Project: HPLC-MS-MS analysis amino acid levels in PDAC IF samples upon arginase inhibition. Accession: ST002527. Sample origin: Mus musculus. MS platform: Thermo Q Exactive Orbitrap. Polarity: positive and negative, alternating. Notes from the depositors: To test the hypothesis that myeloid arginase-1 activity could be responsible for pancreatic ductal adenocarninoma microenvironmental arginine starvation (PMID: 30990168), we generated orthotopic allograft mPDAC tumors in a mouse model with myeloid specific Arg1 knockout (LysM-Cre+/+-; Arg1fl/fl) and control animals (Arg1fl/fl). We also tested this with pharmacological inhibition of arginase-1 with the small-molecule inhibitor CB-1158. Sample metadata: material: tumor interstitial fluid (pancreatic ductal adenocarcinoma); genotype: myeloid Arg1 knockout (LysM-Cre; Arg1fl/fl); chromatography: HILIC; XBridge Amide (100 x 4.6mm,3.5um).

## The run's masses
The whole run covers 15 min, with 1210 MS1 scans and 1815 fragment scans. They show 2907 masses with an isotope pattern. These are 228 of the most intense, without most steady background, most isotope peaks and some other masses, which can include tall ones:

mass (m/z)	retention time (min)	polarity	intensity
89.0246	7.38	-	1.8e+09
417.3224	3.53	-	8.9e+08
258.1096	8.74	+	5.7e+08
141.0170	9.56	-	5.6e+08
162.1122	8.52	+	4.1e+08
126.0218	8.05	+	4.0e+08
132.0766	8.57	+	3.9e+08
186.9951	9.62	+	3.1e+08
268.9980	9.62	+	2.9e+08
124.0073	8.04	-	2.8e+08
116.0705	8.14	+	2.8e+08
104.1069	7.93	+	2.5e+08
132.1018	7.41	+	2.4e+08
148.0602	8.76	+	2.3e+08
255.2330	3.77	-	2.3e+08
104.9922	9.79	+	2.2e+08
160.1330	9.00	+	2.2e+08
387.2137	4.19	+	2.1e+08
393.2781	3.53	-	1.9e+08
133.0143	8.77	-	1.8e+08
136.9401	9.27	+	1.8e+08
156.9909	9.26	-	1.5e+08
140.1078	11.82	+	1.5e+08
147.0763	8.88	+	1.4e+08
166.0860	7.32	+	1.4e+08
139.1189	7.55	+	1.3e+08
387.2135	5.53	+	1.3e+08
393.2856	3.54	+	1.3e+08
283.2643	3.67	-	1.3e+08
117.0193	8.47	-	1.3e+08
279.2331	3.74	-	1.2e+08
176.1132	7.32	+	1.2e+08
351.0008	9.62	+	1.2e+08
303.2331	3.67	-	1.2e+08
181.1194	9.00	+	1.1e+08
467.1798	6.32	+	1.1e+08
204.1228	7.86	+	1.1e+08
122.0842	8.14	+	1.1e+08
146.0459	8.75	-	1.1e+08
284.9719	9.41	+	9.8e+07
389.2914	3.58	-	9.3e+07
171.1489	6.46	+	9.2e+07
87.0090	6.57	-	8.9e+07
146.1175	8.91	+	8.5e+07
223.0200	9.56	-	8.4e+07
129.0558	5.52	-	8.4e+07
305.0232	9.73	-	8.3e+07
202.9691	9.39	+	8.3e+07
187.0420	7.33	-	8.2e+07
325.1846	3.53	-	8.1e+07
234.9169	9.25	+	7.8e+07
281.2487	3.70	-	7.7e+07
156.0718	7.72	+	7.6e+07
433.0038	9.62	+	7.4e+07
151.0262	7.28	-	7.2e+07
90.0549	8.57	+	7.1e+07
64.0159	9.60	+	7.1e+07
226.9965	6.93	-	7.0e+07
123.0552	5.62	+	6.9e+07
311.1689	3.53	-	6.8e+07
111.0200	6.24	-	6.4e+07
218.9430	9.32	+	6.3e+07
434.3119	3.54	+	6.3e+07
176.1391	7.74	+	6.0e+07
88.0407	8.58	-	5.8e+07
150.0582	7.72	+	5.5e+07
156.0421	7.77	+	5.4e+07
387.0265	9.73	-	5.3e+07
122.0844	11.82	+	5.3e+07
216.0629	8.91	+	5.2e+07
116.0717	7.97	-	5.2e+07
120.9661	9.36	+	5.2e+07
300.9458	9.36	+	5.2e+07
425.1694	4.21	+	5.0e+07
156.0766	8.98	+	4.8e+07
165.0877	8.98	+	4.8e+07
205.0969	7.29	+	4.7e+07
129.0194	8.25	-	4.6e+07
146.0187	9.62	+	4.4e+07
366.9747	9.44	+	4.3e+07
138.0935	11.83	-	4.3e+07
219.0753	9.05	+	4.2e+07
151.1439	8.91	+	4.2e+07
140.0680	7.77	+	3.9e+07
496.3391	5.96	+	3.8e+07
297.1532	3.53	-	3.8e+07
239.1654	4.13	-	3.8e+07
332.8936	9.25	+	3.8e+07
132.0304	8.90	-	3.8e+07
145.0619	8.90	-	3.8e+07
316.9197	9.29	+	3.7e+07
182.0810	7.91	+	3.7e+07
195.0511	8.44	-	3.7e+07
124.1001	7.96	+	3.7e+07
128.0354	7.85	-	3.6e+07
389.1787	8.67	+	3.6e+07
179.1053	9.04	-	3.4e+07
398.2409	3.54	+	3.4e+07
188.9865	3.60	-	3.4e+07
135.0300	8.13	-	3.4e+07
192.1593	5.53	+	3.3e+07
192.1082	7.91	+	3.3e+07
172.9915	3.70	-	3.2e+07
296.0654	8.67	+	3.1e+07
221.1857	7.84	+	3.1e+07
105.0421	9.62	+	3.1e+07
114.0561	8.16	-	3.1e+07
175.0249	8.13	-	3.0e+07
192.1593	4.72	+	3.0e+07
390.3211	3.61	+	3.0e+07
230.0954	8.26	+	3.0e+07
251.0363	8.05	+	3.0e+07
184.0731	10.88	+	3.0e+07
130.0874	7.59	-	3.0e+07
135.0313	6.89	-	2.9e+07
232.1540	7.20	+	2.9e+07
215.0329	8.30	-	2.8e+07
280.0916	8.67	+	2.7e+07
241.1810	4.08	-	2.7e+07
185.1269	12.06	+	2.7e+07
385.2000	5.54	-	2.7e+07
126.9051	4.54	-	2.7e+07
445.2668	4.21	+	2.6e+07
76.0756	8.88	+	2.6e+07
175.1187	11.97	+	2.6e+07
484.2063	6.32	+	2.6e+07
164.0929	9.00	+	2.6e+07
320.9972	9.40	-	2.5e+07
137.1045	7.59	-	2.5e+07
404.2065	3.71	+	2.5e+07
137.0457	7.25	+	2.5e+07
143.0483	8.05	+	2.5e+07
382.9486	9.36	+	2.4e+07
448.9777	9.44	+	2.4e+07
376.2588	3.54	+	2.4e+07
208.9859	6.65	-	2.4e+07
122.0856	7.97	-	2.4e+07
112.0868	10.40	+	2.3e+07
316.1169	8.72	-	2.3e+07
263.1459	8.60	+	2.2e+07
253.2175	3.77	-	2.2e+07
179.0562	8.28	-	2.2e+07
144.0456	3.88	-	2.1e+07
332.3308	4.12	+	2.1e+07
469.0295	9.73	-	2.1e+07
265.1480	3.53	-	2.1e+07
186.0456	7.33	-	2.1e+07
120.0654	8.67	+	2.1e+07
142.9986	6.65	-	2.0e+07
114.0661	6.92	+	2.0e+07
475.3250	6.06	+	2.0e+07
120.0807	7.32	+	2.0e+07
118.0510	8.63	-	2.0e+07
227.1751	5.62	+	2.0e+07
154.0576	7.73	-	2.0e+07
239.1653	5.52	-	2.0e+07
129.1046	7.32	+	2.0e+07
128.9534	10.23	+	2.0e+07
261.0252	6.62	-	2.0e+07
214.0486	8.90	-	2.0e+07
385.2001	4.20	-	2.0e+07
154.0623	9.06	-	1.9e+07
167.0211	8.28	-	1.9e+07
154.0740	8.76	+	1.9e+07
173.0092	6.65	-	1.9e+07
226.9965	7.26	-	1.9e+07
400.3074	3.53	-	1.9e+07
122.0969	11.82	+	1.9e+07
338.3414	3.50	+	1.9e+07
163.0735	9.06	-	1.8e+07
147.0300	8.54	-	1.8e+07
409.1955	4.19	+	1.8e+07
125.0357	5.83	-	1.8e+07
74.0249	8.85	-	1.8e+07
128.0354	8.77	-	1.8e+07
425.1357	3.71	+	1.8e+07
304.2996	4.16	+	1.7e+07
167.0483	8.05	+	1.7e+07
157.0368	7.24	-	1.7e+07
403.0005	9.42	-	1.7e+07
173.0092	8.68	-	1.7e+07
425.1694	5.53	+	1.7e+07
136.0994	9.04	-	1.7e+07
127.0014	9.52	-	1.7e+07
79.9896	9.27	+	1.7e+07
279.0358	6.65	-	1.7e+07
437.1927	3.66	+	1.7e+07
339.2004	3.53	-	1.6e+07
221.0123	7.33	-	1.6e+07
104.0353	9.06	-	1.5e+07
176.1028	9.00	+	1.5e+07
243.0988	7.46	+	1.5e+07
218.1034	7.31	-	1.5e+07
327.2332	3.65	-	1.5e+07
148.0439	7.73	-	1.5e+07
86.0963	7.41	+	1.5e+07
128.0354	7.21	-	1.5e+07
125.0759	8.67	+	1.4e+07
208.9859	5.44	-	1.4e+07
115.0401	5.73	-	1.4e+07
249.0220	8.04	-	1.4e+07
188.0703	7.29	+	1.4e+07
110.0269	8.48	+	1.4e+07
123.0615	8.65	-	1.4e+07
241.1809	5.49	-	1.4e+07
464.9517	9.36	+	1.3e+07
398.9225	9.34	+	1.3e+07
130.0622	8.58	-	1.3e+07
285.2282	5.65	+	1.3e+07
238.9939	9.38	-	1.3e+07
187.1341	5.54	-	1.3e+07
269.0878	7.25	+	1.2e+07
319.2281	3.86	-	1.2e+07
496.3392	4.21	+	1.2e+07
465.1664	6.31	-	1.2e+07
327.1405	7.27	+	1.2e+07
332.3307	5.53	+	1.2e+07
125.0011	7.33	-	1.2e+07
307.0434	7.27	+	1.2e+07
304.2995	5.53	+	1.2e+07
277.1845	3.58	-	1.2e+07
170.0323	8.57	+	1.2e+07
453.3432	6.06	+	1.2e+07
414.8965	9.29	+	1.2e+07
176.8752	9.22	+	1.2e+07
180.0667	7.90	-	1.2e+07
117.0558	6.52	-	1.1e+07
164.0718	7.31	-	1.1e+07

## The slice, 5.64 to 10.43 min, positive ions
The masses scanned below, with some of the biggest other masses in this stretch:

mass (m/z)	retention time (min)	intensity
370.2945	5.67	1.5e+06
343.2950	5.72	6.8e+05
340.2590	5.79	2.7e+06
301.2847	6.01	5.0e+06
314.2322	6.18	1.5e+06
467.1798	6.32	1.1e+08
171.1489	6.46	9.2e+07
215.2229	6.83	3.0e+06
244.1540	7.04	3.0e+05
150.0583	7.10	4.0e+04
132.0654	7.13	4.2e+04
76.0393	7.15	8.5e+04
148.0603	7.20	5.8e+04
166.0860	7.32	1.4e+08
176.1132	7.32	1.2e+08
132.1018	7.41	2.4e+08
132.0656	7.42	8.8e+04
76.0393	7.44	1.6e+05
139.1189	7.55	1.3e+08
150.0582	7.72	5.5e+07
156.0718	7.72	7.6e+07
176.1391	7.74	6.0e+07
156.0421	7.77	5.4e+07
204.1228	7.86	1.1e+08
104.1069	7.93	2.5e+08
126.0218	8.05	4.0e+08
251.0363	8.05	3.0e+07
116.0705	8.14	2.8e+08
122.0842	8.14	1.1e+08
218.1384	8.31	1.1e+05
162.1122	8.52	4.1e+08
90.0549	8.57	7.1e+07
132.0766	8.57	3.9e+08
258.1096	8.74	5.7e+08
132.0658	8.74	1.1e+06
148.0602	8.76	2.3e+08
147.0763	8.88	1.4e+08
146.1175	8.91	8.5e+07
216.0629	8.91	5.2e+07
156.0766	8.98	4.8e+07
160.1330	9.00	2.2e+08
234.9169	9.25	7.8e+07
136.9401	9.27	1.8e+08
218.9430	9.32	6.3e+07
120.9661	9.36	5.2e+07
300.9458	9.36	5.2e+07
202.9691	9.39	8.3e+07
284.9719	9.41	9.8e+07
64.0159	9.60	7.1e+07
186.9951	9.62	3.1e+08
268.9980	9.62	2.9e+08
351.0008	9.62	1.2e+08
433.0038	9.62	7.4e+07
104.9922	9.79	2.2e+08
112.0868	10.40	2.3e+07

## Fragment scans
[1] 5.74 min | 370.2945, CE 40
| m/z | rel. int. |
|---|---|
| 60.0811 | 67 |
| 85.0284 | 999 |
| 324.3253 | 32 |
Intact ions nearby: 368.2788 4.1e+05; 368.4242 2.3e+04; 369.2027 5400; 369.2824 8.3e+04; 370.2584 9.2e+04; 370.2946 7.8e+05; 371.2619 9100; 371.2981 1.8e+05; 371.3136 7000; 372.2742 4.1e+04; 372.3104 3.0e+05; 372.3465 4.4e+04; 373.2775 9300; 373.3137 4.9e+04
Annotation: Ion formula C21H40NO4+; adduct and structure open. Likely class: Fatty Acyls.
Peak formulas, by exact mass:
- 85.0284 C4H5O2+
- 60.0811 C3H10N+

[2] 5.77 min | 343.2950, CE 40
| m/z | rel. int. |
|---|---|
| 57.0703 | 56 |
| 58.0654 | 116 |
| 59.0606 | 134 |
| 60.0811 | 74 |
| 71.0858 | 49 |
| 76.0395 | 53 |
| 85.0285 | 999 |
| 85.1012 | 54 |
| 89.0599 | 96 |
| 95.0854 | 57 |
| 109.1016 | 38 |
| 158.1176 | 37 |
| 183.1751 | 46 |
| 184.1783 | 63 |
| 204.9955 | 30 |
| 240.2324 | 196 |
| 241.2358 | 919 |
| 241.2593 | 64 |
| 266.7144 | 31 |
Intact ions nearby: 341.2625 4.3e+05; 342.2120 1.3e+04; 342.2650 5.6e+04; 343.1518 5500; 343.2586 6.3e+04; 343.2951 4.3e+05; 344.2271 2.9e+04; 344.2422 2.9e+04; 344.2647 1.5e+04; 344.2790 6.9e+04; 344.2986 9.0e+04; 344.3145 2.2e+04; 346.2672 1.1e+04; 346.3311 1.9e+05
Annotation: Ion formula C19H39N2O3+; adduct and structure open.
Chance of each structure:
- CCCCCCCCCCCC(=O)NC(CC(=O)O)C[N+](C)(C)C as [M]+ (in silico), p=0.15
- Lauramidopropyl betaine, CCCCCCCCCCCC(=O)NCCC[N+](C)(C)CC(=O)[O-] as [M+H]+, p=0.07
- other, p=0.78
Peak formulas, by exact mass:
- 240.2324 C15H30NO+ (loss of C4H9NO2)
- 183.1751 C12H23O+ (loss of C7H16N2O2)
- 95.0854 C7H11+
- 85.1012 C6H13+
- 85.0285 C4H5O2+
- 76.0395 C2H6NO2+
- 71.0858 C5H11+
- 60.0811 C3H10N+
- 59.0606 C2H7N2+
- 58.0654 C3H8N+
- 57.0703 C4H9+

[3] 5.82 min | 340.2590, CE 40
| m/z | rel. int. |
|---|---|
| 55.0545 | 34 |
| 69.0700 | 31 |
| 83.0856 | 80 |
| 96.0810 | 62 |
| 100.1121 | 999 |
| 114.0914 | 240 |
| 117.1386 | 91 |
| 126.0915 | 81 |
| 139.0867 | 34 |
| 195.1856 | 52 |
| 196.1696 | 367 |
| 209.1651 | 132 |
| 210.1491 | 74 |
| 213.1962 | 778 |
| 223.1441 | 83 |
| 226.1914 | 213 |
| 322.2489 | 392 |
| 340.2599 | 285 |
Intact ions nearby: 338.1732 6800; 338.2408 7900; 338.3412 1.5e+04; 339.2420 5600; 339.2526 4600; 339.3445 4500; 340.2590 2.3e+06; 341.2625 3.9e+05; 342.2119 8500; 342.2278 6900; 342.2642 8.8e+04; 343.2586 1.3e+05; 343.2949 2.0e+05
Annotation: Ion formula C18H34N3O3+; adduct and structure open.
Peak formulas, by exact mass:
- 340.2599 C18H34N3O3+ (precursor)
- 322.2489 C18H32N3O2+ (loss of H2O)
- 226.1914 C12H24N3O+ (loss of C6H10O2)
- 223.1441 C12H19N2O2+ (loss of C6H15NO)
- 213.1962 C12H25N2O+ (loss of C6H9NO2)
- 210.1491 C12H20NO2+ (loss of C6H14N2O)
- 209.1651 C12H21N2O+ (loss of C6H13NO2)
- 196.1696 C12H22NO+ (loss of C6H12N2O2)
- 195.1856 C12H23N2+ (loss of C6H11NO3)
- 126.0915 C7H12NO+
- 117.1386 C6H17N2+
- 114.0914 C6H12NO+
- 100.1121 C6H14N+
- 96.0810 C6H10N+
- 83.0856 C6H11+

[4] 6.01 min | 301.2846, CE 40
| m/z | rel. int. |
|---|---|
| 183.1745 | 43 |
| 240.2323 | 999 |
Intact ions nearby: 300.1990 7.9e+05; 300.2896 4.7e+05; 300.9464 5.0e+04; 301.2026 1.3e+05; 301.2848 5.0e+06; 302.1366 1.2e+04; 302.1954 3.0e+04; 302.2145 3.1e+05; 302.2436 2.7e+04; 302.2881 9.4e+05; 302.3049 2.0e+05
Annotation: [M+H]+ of C17H36N2O2; probably lauramidopropyl dimethylamine oxide, CCCCCCCCCCCC(=O)NCCC[N+](C)(C)[O-] or a near isomer. Likely class: Fatty Acyls.
Peak formulas, by exact mass:
- 240.2323 C15H30NO+ (loss of C2H7NO)
- 183.1745 C12H23O+ (loss of C5H14N2O)

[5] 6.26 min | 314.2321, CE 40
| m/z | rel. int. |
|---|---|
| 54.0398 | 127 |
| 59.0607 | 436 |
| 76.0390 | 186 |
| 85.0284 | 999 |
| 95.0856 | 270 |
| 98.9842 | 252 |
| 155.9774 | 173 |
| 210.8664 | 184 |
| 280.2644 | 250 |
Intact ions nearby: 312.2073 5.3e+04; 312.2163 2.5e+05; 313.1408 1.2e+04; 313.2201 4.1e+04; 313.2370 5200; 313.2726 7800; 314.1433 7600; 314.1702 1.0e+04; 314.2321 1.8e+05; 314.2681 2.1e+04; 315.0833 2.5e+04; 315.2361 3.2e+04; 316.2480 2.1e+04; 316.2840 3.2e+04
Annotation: Tentative composition C17H32NO4+.
Peak formulas, by exact mass:
- 95.0856 C7H11+
- 85.0284 C4H5O2+
- 76.0390 C2H6NO2+

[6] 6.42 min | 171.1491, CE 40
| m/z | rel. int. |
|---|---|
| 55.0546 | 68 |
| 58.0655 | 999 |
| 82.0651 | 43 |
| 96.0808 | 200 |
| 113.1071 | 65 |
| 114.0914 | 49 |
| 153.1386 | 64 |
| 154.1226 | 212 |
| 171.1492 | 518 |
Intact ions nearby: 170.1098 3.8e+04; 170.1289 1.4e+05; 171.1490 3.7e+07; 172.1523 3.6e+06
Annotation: Ion C9H19N2O+, likely [M+H]+ of C9H18N2O; structure open.
Chance of each structure for C9H18N2O [M+H]+:
- CC1(C)CC(=NO)CC(C)(C)N1, p=0.38
- other, p=0.62
Peak formulas, by exact mass:
- 171.1492 C9H19N2O+ (precursor)
- 154.1226 C9H16NO+ (loss of NH3)
- 153.1386 C9H17N2+ (loss of H2O)
- 114.0914 C6H12NO+ (loss of C3H7N)
- 113.1071 C6H13N2+ (loss of C3H6O)
- 96.0808 C6H10N+ (loss of C3H9NO)
- 82.0651 C5H8N+ (loss of C4H11NO)
- 58.0655 C3H8N+ (loss of C6H11NO)
- 55.0546 C4H7+ (loss of C5H12N2O)

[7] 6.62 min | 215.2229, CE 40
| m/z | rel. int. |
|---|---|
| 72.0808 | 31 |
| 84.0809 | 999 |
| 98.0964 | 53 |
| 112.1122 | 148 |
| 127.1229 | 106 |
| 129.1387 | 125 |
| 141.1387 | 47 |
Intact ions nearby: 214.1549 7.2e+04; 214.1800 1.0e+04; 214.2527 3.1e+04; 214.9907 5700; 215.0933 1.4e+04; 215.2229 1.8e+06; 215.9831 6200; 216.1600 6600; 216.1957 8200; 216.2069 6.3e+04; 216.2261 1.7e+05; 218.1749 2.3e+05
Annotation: Ion C11H27N4+, likely [M+H]+ of C11H26N4; structure open. Likely class: Organonitrogen compounds.
Chance of each structure for C11H26N4 [M+H]+:
- C=NCCCNCCCCNCCCN, p=0.23
- 1,4,8,12-tetrazacyclopentadecane, C1CNCCCNCCNCCCNC1, p=0.06
- 1,4,7,11-tetrazacyclopentadecane, C1CCNCCNCCNCCCNC1, p=0.04
- other, p=0.67
Peak formulas, by exact mass:
- 141.1387 C8H17N2+ (loss of C3H10N2)
- 129.1387 C7H17N2+ (loss of C4H10N2)
- 127.1229 C7H15N2+ (loss of C4H12N2)
- 112.1122 C7H14N+ (loss of C4H13N3)
- 98.0964 C6H12N+ (loss of C5H15N3)
- 84.0809 C5H10N+ (loss of C6H17N3)

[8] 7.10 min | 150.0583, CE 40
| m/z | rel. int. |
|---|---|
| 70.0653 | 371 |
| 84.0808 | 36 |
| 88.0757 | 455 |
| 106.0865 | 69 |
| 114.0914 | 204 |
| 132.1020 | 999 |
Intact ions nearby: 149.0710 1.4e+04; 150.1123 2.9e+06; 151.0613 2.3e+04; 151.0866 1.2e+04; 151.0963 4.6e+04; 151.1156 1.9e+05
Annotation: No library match. No formula scored well. By mass alone: 88.0757 C4H10NO+, 70.0653 C4H8N+. Often a marker: 70.0653 (proline immonium); isomers are possible. The spectrum may be mixed.

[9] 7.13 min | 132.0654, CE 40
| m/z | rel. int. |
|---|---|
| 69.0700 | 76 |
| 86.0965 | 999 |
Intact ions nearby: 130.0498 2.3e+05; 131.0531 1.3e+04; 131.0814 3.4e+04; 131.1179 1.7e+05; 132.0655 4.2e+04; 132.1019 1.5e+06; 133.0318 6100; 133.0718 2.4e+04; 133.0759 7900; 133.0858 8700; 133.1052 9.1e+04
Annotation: Ion formula C5H10NO3+; adduct and structure open. This scan alone may not settle the call. Some main peaks are unassigned, so the spectrum may be mixed. The spectrum may be mixed.

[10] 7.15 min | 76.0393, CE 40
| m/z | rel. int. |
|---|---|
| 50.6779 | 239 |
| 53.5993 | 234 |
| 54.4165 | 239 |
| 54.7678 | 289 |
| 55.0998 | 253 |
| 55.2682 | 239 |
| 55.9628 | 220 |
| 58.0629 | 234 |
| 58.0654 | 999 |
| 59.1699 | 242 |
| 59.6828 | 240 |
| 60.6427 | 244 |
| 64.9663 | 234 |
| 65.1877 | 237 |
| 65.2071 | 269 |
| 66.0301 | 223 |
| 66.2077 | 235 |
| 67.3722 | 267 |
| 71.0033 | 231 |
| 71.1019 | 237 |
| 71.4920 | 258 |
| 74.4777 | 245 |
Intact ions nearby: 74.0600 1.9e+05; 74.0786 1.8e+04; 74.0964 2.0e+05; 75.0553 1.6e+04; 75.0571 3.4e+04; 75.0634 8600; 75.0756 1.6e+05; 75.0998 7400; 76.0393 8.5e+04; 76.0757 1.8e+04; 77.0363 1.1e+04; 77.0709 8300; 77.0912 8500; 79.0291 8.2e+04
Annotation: Tentative composition C2H6NO2+. Some main peaks are unassigned, so the spectrum may be mixed.

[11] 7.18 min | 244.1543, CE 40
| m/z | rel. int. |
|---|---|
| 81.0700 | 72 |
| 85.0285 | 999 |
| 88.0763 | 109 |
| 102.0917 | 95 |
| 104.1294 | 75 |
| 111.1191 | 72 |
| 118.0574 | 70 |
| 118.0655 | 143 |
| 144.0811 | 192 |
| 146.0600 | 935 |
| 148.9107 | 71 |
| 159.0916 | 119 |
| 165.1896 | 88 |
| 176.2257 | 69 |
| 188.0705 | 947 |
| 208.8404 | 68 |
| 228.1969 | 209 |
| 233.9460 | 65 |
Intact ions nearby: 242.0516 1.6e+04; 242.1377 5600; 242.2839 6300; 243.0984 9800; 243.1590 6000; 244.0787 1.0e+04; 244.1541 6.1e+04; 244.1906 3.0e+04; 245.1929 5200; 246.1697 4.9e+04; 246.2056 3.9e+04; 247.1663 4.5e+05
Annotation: Tentative composition C12H22NO4+.
Peak formulas, by exact mass:
- 146.0600 C9H8NO+
- 144.0811 C10H10N+
- 118.0655 C8H8N+
- 102.0917 C5H12NO+ (loss of C7H10O3)
- 88.0763 C4H10NO+ (loss of C8H12O3)
- 85.0285 C4H5O2+ (loss of C8H17NO2)
- 81.0700 C6H9+ (loss of C6H13NO4)

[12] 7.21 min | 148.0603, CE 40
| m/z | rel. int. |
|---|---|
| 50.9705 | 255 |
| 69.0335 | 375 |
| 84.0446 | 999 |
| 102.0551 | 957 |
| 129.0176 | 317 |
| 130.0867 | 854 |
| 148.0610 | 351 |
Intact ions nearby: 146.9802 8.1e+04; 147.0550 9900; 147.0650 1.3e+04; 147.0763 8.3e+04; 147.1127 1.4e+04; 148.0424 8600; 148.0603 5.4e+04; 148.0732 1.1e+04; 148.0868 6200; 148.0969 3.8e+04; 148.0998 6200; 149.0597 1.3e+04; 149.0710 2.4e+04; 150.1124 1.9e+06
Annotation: [M+H]+ of C5H9NO4; probably glutamic acid, NC(CCC(=O)O)C(=O)O or a near isomer. Likely class: Carboxylic acids and derivatives. The spectrum may be mixed.
Chance of each structure for C5H9NO4 [M+H]+:
- glutamic acid, NC(CCC(=O)O)C(=O)O, p=0.41
- other, p=0.59
Peak formulas, by exact mass:
- 148.0610 C5H10NO4+ (precursor)
- 102.0551 C4H8NO2+ (loss of CH2O2)
- 84.0446 C4H6NO+ (loss of CH2O2 + H2O)
- 69.0335 C4H5O+ (loss of CH5NO3)

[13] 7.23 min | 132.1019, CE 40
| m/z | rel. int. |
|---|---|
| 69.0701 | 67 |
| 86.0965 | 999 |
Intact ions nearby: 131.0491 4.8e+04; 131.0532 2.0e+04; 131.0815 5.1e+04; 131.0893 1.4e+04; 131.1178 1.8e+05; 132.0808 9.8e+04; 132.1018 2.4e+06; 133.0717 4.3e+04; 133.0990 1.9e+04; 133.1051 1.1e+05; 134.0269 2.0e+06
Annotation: [M+H]+ of C6H13NO2; a weak lead is Isoleucine, CCC(C)C(N)C(=O)O or something close to it. Likely class: Carboxylic acids and derivatives.
Chance of each structure for C6H13NO2 [M+H]+:
- Isoleucine, CCC(C)C(N)C(=O)O, p=0.32
- Leucine, CC(C)CC(N)C(=O)O, p=0.09
- Norleucine, CCCCC(N)C(=O)O, p=0.03
- other, p=0.56
Peak formulas, by exact mass:
- 86.0965 C5H12N+ (loss of CH2O2)
- 69.0701 C5H9+ (loss of CH5NO2)

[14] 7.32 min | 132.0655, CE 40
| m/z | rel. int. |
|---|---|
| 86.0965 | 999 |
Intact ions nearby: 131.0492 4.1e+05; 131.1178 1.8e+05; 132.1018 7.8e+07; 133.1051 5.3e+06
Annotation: Ion formula C5H10NO3+; adduct and structure open. This scan alone may not settle the call. Some main peaks are unassigned, so the spectrum may be mixed. The spectrum may be mixed.

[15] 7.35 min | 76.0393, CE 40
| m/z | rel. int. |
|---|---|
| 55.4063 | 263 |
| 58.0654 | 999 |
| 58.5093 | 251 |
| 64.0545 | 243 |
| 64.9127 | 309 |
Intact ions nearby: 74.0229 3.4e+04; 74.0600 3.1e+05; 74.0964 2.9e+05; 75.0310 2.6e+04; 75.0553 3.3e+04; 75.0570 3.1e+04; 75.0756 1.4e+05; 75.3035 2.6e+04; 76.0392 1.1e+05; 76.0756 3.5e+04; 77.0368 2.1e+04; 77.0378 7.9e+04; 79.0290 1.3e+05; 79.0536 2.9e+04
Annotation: Ion formula C2H6NO2+; adduct and structure open. Some main peaks are unassigned, so the spectrum may be mixed.

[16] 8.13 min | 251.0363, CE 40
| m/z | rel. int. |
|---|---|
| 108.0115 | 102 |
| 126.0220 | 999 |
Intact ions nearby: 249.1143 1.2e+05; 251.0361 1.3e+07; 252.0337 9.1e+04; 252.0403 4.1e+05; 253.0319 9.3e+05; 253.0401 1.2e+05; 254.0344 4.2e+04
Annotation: Ion formula C4H15N2O6S2+; adduct and structure open.
Peak formulas, by exact mass:
- 126.0220 C2H8NO3S+ (loss of C2H7NO3S)
- 108.0115 C2H6NO2S+

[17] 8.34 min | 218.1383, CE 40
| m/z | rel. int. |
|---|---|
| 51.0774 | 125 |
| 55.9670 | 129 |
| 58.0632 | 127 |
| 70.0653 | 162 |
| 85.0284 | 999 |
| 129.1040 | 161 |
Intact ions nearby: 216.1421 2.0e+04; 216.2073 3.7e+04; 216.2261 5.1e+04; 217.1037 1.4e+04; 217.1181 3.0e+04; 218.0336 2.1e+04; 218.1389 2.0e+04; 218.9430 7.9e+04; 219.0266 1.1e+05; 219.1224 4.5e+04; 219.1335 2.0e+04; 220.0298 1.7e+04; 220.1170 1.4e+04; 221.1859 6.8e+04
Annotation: Ion formula C10H20NO4+; adduct and structure open.
Peak formulas, by exact mass:
- 85.0284 C4H5O2+ (loss of C6H15NO2)
- 70.0653 C4H8N+ (loss of C6H12O4)

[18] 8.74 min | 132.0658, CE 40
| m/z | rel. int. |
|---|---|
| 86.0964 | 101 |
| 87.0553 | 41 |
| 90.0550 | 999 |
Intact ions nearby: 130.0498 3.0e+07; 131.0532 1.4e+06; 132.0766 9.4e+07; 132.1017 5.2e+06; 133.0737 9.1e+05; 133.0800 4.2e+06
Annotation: Ion C5H10NO3+, likely [M+H]+ of C5H9NO3; structure open. Likely class: Carboxylic acids and derivatives.
Chance of each structure for C5H9NO3 [M+H]+:
- N-acetylalanine, CC(=O)NC(C)C(=O)O, p=0.28
- other, p=0.72
Peak formulas, by exact mass:
- 90.0550 C3H8NO2+ (loss of C2H2O)

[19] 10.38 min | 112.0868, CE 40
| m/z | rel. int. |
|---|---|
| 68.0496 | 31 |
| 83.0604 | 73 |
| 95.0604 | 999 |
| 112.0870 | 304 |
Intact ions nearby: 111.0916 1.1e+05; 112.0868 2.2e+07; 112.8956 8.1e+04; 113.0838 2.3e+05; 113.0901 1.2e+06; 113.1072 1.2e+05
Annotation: [M+H]+ of C5H9N3: Histamine, NCCc1c[nH]cn1. Likely class: Organonitrogen compounds.
Chance of each structure for C5H9N3 [M+H]+:
- Histamine, NCCc1c[nH]cn1, p=0.97
- other, p=0.03
Peak formulas, by exact mass:
- 112.0870 C5H10N3+ (precursor)
- 95.0604 C5H7N2+ (loss of NH3)
- 83.0604 C4H7N2+ (loss of CH3N)

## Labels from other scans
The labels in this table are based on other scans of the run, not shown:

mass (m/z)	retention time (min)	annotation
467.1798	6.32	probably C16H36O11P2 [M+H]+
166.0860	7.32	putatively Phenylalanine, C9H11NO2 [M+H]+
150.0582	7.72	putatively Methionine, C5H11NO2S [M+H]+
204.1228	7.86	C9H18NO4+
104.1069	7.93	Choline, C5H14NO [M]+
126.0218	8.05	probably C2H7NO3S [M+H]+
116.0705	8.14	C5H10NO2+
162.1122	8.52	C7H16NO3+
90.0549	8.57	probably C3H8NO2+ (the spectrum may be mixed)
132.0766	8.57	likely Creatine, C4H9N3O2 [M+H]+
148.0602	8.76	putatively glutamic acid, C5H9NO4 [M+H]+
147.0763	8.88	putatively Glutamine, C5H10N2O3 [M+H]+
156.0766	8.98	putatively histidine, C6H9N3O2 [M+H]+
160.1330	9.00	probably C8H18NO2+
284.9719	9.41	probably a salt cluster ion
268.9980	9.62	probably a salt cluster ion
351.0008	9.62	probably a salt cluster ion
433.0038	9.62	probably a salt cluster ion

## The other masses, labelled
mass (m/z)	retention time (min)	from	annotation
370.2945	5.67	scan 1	C21H40NO4+
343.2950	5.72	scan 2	C19H39N2O3+
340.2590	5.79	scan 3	C18H34N3O3+
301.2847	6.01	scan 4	likely lauramidopropyl dimethylamine oxide or an isomer, C17H36N2O2 [M+H]+, usually a lab contaminant
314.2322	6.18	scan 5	tentatively C17H32NO4+
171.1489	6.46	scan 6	probably C9H18N2O [M+H]+
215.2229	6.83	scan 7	probably C11H26N4 [M+H]+
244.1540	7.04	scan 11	tentatively C12H22NO4+
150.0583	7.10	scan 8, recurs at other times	unknown (perhaps background, or a peak's tail)
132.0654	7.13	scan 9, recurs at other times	probably C5H10NO3+ (the spectrum may be mixed) (perhaps background, or a peak's tail)
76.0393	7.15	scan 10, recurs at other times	tentatively C2H6NO2+ (the spectrum may be mixed) (perhaps background, or a peak's tail)
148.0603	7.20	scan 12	likely glutamic acid or an isomer, C5H9NO4 [M+H]+ (the spectrum may be mixed)
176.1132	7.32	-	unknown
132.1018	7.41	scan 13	tentatively Isoleucine or an isomer, C6H13NO2 [M+H]+
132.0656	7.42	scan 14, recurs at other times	probably C5H10NO3+ (the spectrum may be mixed) (perhaps background, or a peak's tail)
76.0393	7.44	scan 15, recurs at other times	probably C2H6NO2+ (the spectrum may be mixed) (perhaps background, or a peak's tail)
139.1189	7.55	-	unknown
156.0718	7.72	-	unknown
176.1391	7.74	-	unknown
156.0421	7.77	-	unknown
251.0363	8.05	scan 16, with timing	probably [2M+H]+ of the molecule that gives 126.0218 (C2H7NO3S)
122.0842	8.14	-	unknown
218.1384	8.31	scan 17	C10H20NO4+
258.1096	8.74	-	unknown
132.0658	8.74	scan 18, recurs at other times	probably C5H9NO3 [M+H]+ (perhaps background, or a peak's tail)
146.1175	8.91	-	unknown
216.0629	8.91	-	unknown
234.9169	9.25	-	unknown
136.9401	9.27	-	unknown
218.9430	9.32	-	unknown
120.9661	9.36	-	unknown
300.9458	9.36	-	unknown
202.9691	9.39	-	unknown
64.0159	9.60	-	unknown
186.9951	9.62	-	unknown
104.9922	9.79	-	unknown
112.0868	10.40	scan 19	Histamine, C5H9N3 [M+H]+

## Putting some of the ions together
- At 8.05 min, 2 masses probably come from one molecule, C2H7NO3S: 126.0218 [M+H]+ and 251.0363 [2M+H]+.